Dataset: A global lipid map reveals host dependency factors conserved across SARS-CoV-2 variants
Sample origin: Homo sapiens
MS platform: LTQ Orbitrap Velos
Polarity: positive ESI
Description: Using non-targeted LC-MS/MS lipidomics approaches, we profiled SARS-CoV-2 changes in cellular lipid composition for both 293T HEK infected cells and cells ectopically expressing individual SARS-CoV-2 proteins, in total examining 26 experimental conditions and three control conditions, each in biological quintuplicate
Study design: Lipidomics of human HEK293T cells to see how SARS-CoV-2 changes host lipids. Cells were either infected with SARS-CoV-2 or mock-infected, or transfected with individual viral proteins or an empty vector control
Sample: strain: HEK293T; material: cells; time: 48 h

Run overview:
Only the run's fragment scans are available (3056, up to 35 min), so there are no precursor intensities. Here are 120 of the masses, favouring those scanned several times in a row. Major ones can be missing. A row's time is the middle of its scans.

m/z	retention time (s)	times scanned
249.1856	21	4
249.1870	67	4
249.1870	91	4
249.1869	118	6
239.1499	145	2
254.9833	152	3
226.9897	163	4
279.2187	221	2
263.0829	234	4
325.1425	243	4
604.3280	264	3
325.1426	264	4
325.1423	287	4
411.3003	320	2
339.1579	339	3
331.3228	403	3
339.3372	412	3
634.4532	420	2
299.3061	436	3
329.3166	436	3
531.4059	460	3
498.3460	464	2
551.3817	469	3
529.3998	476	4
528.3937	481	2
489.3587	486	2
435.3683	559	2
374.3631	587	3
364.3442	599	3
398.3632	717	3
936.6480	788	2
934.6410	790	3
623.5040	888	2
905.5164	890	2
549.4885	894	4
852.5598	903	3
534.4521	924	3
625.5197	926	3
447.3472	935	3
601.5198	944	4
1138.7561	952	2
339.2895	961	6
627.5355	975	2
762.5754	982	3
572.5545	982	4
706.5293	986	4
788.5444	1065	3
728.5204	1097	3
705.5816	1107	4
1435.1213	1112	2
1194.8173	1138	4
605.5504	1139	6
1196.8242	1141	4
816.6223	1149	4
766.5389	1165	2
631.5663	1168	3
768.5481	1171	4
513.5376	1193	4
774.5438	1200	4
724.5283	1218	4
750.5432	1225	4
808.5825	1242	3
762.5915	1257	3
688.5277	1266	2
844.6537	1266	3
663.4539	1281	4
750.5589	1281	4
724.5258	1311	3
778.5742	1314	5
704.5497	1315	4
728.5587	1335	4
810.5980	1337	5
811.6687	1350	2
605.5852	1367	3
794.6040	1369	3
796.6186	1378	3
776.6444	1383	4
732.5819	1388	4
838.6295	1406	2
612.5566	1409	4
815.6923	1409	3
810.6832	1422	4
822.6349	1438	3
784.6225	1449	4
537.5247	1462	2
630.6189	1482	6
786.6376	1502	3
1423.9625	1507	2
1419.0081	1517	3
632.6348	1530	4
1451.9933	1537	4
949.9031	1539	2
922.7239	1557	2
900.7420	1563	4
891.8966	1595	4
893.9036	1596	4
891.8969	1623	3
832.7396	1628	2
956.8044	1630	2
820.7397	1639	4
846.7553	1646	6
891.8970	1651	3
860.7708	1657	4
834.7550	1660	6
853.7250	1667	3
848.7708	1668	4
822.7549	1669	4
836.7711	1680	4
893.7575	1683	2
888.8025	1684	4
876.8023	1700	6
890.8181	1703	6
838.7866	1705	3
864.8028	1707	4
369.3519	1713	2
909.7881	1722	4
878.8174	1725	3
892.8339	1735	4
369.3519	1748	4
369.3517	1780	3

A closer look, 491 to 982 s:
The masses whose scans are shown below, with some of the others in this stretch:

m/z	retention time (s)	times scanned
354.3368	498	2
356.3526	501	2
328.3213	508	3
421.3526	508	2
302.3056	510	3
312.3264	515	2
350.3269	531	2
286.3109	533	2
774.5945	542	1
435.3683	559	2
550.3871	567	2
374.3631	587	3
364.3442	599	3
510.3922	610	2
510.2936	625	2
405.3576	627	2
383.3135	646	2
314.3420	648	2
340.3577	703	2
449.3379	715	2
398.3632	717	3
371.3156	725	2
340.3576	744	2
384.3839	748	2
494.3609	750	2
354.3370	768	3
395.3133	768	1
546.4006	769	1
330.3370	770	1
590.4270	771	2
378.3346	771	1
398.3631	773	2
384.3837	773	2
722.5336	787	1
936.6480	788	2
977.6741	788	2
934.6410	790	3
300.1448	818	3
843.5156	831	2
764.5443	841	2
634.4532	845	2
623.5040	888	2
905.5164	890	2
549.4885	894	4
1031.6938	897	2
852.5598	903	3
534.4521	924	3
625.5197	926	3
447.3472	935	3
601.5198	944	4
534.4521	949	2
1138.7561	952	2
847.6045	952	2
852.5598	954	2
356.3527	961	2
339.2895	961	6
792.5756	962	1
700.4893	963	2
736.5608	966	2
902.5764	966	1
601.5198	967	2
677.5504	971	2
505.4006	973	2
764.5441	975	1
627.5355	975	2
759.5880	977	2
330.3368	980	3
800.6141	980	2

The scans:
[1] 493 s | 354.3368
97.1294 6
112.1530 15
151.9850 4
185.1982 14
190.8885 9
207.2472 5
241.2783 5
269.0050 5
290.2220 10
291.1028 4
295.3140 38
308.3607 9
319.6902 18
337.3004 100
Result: Best ion formula, uncertain: C22H44NO2+. A better scan would help confirm this.

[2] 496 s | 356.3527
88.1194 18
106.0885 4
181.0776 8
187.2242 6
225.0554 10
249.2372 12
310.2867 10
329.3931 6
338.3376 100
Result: Best ion formula, uncertain: C22H46NO2+.

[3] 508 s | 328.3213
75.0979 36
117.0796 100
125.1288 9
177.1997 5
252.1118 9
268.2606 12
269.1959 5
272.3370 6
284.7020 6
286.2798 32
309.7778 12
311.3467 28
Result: Best ion formula, uncertain: C20H42NO2+. Much of the strong signal is not assigned to this ion.

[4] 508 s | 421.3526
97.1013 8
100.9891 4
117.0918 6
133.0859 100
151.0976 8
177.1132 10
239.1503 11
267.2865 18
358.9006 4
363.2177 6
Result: Best ion formula, uncertain: C23H49O6+. Another ion of the same compound would help confirm this. Estimated probability 0.68.
Assigned peaks:
97.1013 C7H13+
117.0918 C6H13O2+
151.0976 C6H15O4+

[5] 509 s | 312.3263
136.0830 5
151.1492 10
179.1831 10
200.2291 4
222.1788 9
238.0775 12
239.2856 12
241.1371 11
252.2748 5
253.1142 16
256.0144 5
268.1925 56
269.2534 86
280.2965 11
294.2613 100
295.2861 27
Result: Best ion formula, uncertain: C20H42NO+. A better scan would help confirm this. Much of the strong signal is not assigned to this ion.

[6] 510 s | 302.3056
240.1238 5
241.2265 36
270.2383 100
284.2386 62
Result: Ion formula C18H40NO2+; adduct and structure open. Much of the strong signal is not assigned to this ion.

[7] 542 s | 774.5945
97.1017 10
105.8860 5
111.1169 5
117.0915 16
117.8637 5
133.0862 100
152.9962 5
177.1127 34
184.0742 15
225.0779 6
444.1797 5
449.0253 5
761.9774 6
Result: Likely formula C39H80O13 ([M+NH4]+, ion C39H84NO13+). Estimated probability 0.95. Likely class: Organooxygen compounds.
Assigned peaks:
97.1017 C7H13+
111.1169 C8H15+
117.0915 C6H13O2+
133.0862 C6H13O3+
177.1127 C8H17O4+
Candidates for C39H80O13 [M+NH4]+, with the chance of each:
CCCCCCCCCCCCCCCOCCOCCOCCOCCOCCOCCOCCOCCOCCOCCOCCOCCO: 0.48
other: 0.52

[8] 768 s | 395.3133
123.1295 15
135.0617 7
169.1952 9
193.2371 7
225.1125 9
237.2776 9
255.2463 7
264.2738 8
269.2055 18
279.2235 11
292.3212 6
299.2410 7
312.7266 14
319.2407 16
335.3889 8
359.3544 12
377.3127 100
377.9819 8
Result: Best ion formula, uncertain: C22H44NaO4+. Another ion of the same compound would help confirm this. Much of the strong signal is not assigned to this ion.

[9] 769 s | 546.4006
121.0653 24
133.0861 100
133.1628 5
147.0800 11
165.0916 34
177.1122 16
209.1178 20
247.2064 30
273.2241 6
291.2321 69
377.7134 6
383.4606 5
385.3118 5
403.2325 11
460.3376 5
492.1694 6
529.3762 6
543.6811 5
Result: [M+NH4]+ of C29H52O8; a weak lead is CCCCCCCCCc1ccc(OCCOCCOCCOCCOCCOCCOCCO)cc1 or something close to it. Estimated probability 0.51.
Assigned peaks:
121.0653 C8H9O+
147.0800 C10H11O+
165.0916 C10H13O2+
209.1178 C12H17O3+
247.2064 C17H27O+
291.2321 C19H31O2+
385.3118 C26H41O2+
403.2325 C20H35O8+ (C9H21N lost)
Candidates for C29H52O8 [M+NH4]+, with the chance of each:
CCCCCCCCCc1ccc(OCCOCCOCCOCCOCCOCCOCCO)cc1: 0.21
CCCCCCC(C)(C)c1ccc(OCCOCCOCCOCCOCCOCCOCCO)cc1: 0.17
other: 0.62

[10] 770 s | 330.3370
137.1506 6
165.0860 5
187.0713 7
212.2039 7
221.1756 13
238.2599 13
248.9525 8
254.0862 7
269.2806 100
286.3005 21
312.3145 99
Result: Best ion formula, uncertain: C20H44NO2+. Much of the strong signal is not assigned to this ion.

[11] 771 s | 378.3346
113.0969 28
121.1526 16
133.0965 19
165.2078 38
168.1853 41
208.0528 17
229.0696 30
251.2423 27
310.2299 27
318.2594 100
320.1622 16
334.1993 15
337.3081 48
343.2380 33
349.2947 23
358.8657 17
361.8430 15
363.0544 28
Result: Ion formula C22H45NNaO2+; adduct and structure open. Another ion of the same compound would help confirm this. Much of the strong signal is not assigned to this ion.

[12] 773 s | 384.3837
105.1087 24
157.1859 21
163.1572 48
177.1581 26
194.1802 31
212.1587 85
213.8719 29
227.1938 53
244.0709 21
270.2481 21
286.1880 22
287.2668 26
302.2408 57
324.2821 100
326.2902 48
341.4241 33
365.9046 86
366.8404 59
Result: Best ion formula, uncertain: C24H50NO2+. Much of the strong signal is not assigned to this ion.

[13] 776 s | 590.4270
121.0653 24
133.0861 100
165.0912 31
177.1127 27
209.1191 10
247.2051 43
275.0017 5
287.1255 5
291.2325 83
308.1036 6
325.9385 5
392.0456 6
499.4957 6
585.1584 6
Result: [M+NH4]+ of C31H56O9; a weak lead is CCCCCCCCCc1ccc(OCCOCCOCCOCCOCCOCCOCCOCCO)cc1 or something close to it. Estimated probability 0.52.
Assigned peaks:
121.0653 C8H9O+
165.0912 C10H13O2+
247.2051 C17H27O+
291.2325 C19H31O2+
Candidates for C31H56O9 [M+NH4]+, with the chance of each:
CCCCCCCCCc1ccc(OCCOCCOCCOCCOCCOCCOCCOCCO)cc1: 0.34
CCC(C)CCC(CC)c1ccc(OCCOCCOCCOCCOCCOCCOCCOCCO)cc1: 0.04
CCCCCCC(C)(C)c1ccc(OCCOCCOCCOCCOCCOCCOCCOCCO)cc1: 0.04
CCCCC(CCCC)c1ccc(OCCOCCOCCOCCOCCOCCOCCOCCO)cc1: 0.03
other: 0.55

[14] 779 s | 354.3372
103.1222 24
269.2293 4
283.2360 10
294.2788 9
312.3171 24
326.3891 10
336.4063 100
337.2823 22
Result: Best ion formula, uncertain: C22H44NO2+. A better scan would help confirm this. Much of the strong signal is not assigned to this ion.

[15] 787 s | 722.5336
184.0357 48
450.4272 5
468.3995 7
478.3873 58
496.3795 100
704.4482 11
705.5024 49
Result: Best ion formula, uncertain: C38H77NO9P+. A better scan would help confirm this.

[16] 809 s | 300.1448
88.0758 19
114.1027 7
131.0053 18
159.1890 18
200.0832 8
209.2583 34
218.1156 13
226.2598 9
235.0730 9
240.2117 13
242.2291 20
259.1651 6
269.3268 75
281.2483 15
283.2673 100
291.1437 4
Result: Fragments with one fitting formula: 114.1027 C5H12N3+, 88.0758 C4H10NO+.

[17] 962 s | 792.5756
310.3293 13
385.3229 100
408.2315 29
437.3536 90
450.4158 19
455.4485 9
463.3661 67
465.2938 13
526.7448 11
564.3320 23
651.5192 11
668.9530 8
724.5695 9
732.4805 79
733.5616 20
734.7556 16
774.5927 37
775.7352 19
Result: Best ion formula, uncertain: C42H83NO10P+. Estimated probability 0.83. Likely class: Glycerophospholipids.
Assigned peaks:
463.3661 C28H49NO4+•
564.3320 C27H51NO9P+
651.5192 C39H71O7+

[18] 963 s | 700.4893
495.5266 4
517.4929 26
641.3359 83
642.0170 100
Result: Best ion formula, uncertain: C36H72NNaO8P+. Much of the strong signal is not assigned to this ion.

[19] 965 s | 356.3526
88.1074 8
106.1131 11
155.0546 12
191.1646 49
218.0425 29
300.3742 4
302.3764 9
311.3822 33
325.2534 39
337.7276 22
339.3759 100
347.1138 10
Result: Ion formula C22H46NO2+; adduct and structure open.

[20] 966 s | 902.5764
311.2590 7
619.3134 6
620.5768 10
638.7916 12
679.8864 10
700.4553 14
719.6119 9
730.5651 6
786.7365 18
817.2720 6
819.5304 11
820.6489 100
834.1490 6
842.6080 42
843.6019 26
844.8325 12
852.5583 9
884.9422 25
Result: Best ion formula, uncertain: C47H85NO13P+. A better scan would help confirm this. Much of the strong signal is not assigned to this ion.

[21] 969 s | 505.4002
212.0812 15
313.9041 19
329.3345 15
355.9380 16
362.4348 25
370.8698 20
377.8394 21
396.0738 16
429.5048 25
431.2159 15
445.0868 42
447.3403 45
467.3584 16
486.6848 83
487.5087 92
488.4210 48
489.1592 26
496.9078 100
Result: Best ion formula, uncertain: C30H53N2O4+. A better scan would help confirm this. Much of the strong signal is not assigned to this ion.

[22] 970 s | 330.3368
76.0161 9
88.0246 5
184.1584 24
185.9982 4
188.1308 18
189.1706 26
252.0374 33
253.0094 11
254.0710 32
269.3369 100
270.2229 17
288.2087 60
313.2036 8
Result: Best ion formula, uncertain: C20H44NO2+. Much of the strong signal is not assigned to this ion.

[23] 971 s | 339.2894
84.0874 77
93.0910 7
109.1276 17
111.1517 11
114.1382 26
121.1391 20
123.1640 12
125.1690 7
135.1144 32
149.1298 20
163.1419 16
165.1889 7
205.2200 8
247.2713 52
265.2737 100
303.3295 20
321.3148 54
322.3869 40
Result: Ion formula C21H39O3+; adduct and structure open. A better scan would help confirm this. Much of the strong signal is not assigned to this ion.

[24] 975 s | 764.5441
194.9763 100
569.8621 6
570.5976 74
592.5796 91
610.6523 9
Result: Best ion formula, uncertain: C40H79NO10P+. A better scan would help confirm this.

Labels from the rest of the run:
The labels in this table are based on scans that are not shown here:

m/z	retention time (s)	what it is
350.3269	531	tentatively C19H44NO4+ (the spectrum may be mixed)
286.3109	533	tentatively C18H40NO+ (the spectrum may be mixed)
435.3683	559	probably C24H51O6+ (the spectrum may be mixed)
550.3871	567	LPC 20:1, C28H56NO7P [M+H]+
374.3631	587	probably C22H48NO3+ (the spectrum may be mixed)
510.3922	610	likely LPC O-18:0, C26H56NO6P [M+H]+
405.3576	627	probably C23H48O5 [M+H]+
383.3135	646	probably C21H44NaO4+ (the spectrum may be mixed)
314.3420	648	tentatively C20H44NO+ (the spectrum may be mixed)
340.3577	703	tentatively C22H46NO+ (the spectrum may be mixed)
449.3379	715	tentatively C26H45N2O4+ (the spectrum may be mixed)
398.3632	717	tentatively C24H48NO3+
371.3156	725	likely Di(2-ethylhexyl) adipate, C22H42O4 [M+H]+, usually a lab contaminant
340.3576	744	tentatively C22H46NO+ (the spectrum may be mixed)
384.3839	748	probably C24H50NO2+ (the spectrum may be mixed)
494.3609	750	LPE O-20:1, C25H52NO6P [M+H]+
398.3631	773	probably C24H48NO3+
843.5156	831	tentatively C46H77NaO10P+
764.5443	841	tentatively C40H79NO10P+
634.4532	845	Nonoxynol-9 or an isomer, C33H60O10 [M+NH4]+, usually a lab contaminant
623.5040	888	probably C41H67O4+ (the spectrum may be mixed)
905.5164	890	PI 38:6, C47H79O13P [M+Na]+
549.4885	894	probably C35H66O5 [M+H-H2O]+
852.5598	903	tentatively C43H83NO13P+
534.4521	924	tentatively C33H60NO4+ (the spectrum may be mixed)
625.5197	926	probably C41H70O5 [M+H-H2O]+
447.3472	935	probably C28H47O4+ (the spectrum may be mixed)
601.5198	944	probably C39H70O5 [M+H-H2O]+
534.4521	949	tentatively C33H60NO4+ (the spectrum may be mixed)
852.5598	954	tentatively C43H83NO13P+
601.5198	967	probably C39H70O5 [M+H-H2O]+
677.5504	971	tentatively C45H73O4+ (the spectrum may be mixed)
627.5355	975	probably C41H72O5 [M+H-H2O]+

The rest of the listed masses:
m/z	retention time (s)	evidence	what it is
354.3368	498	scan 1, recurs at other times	tentatively C22H44NO2+ (perhaps background, or a peak's tail)
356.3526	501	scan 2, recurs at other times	tentatively C22H46NO2+ (perhaps background, or a peak's tail)
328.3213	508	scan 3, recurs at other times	tentatively C20H42NO2+ (the spectrum may be mixed) (perhaps background, or a peak's tail)
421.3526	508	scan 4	tentatively C23H49O6+
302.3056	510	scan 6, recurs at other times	probably C18H40NO2+ (the spectrum may be mixed) (perhaps background, or a peak's tail)
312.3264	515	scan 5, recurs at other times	tentatively C20H42NO+ (the spectrum may be mixed) (perhaps background, or a peak's tail)
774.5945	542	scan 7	probably C39H80O13 [M+NH4]+
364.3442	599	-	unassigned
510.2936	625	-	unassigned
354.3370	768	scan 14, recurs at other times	tentatively C22H44NO2+ (the spectrum may be mixed) (perhaps background, or a peak's tail)
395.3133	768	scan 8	tentatively C22H44NaO4+ (the spectrum may be mixed)
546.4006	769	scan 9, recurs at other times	tentatively CCCCCCCCCc1ccc(OCCOCCOCCOCCOCCOCCOCCO)cc1 or an isomer, C29H52O8 [M+NH4]+, usually a lab contaminant (perhaps background, or a peak's tail)
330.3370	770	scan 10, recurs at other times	tentatively C20H44NO2+ (the spectrum may be mixed) (perhaps background, or a peak's tail)
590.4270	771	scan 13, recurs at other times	tentatively CCCCCCCCCc1ccc(OCCOCCOCCOCCOCCOCCOCCOCCO)cc1 or an isomer, C31H56O9 [M+NH4]+, usually a lab contaminant (perhaps background, or a peak's tail)
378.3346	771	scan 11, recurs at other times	probably C22H45NNaO2+ (the spectrum may be mixed) (perhaps background, or a peak's tail)
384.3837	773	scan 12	tentatively C24H50NO2+ (the spectrum may be mixed)
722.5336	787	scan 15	tentatively C38H77NO9P+
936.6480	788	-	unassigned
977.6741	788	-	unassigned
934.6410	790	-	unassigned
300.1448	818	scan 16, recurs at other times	unassigned (perhaps background, or a peak's tail)
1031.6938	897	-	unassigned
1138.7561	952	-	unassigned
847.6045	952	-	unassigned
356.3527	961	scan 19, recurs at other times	probably C22H46NO2+ (perhaps background, or a peak's tail)
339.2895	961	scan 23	probably C21H39O3+ (the spectrum may be mixed)
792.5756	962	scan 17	tentatively C42H83NO10P+
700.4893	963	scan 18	tentatively C36H72NNaO8P+ (the spectrum may be mixed)
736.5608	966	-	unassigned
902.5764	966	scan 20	tentatively C47H85NO13P+ (the spectrum may be mixed)
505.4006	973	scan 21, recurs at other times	tentatively C30H53N2O4+ (the spectrum may be mixed) (perhaps background, or a peak's tail)
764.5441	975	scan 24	tentatively C40H79NO10P+
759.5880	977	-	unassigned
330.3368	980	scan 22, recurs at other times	tentatively C20H44NO2+ (the spectrum may be mixed) (perhaps background, or a peak's tail)
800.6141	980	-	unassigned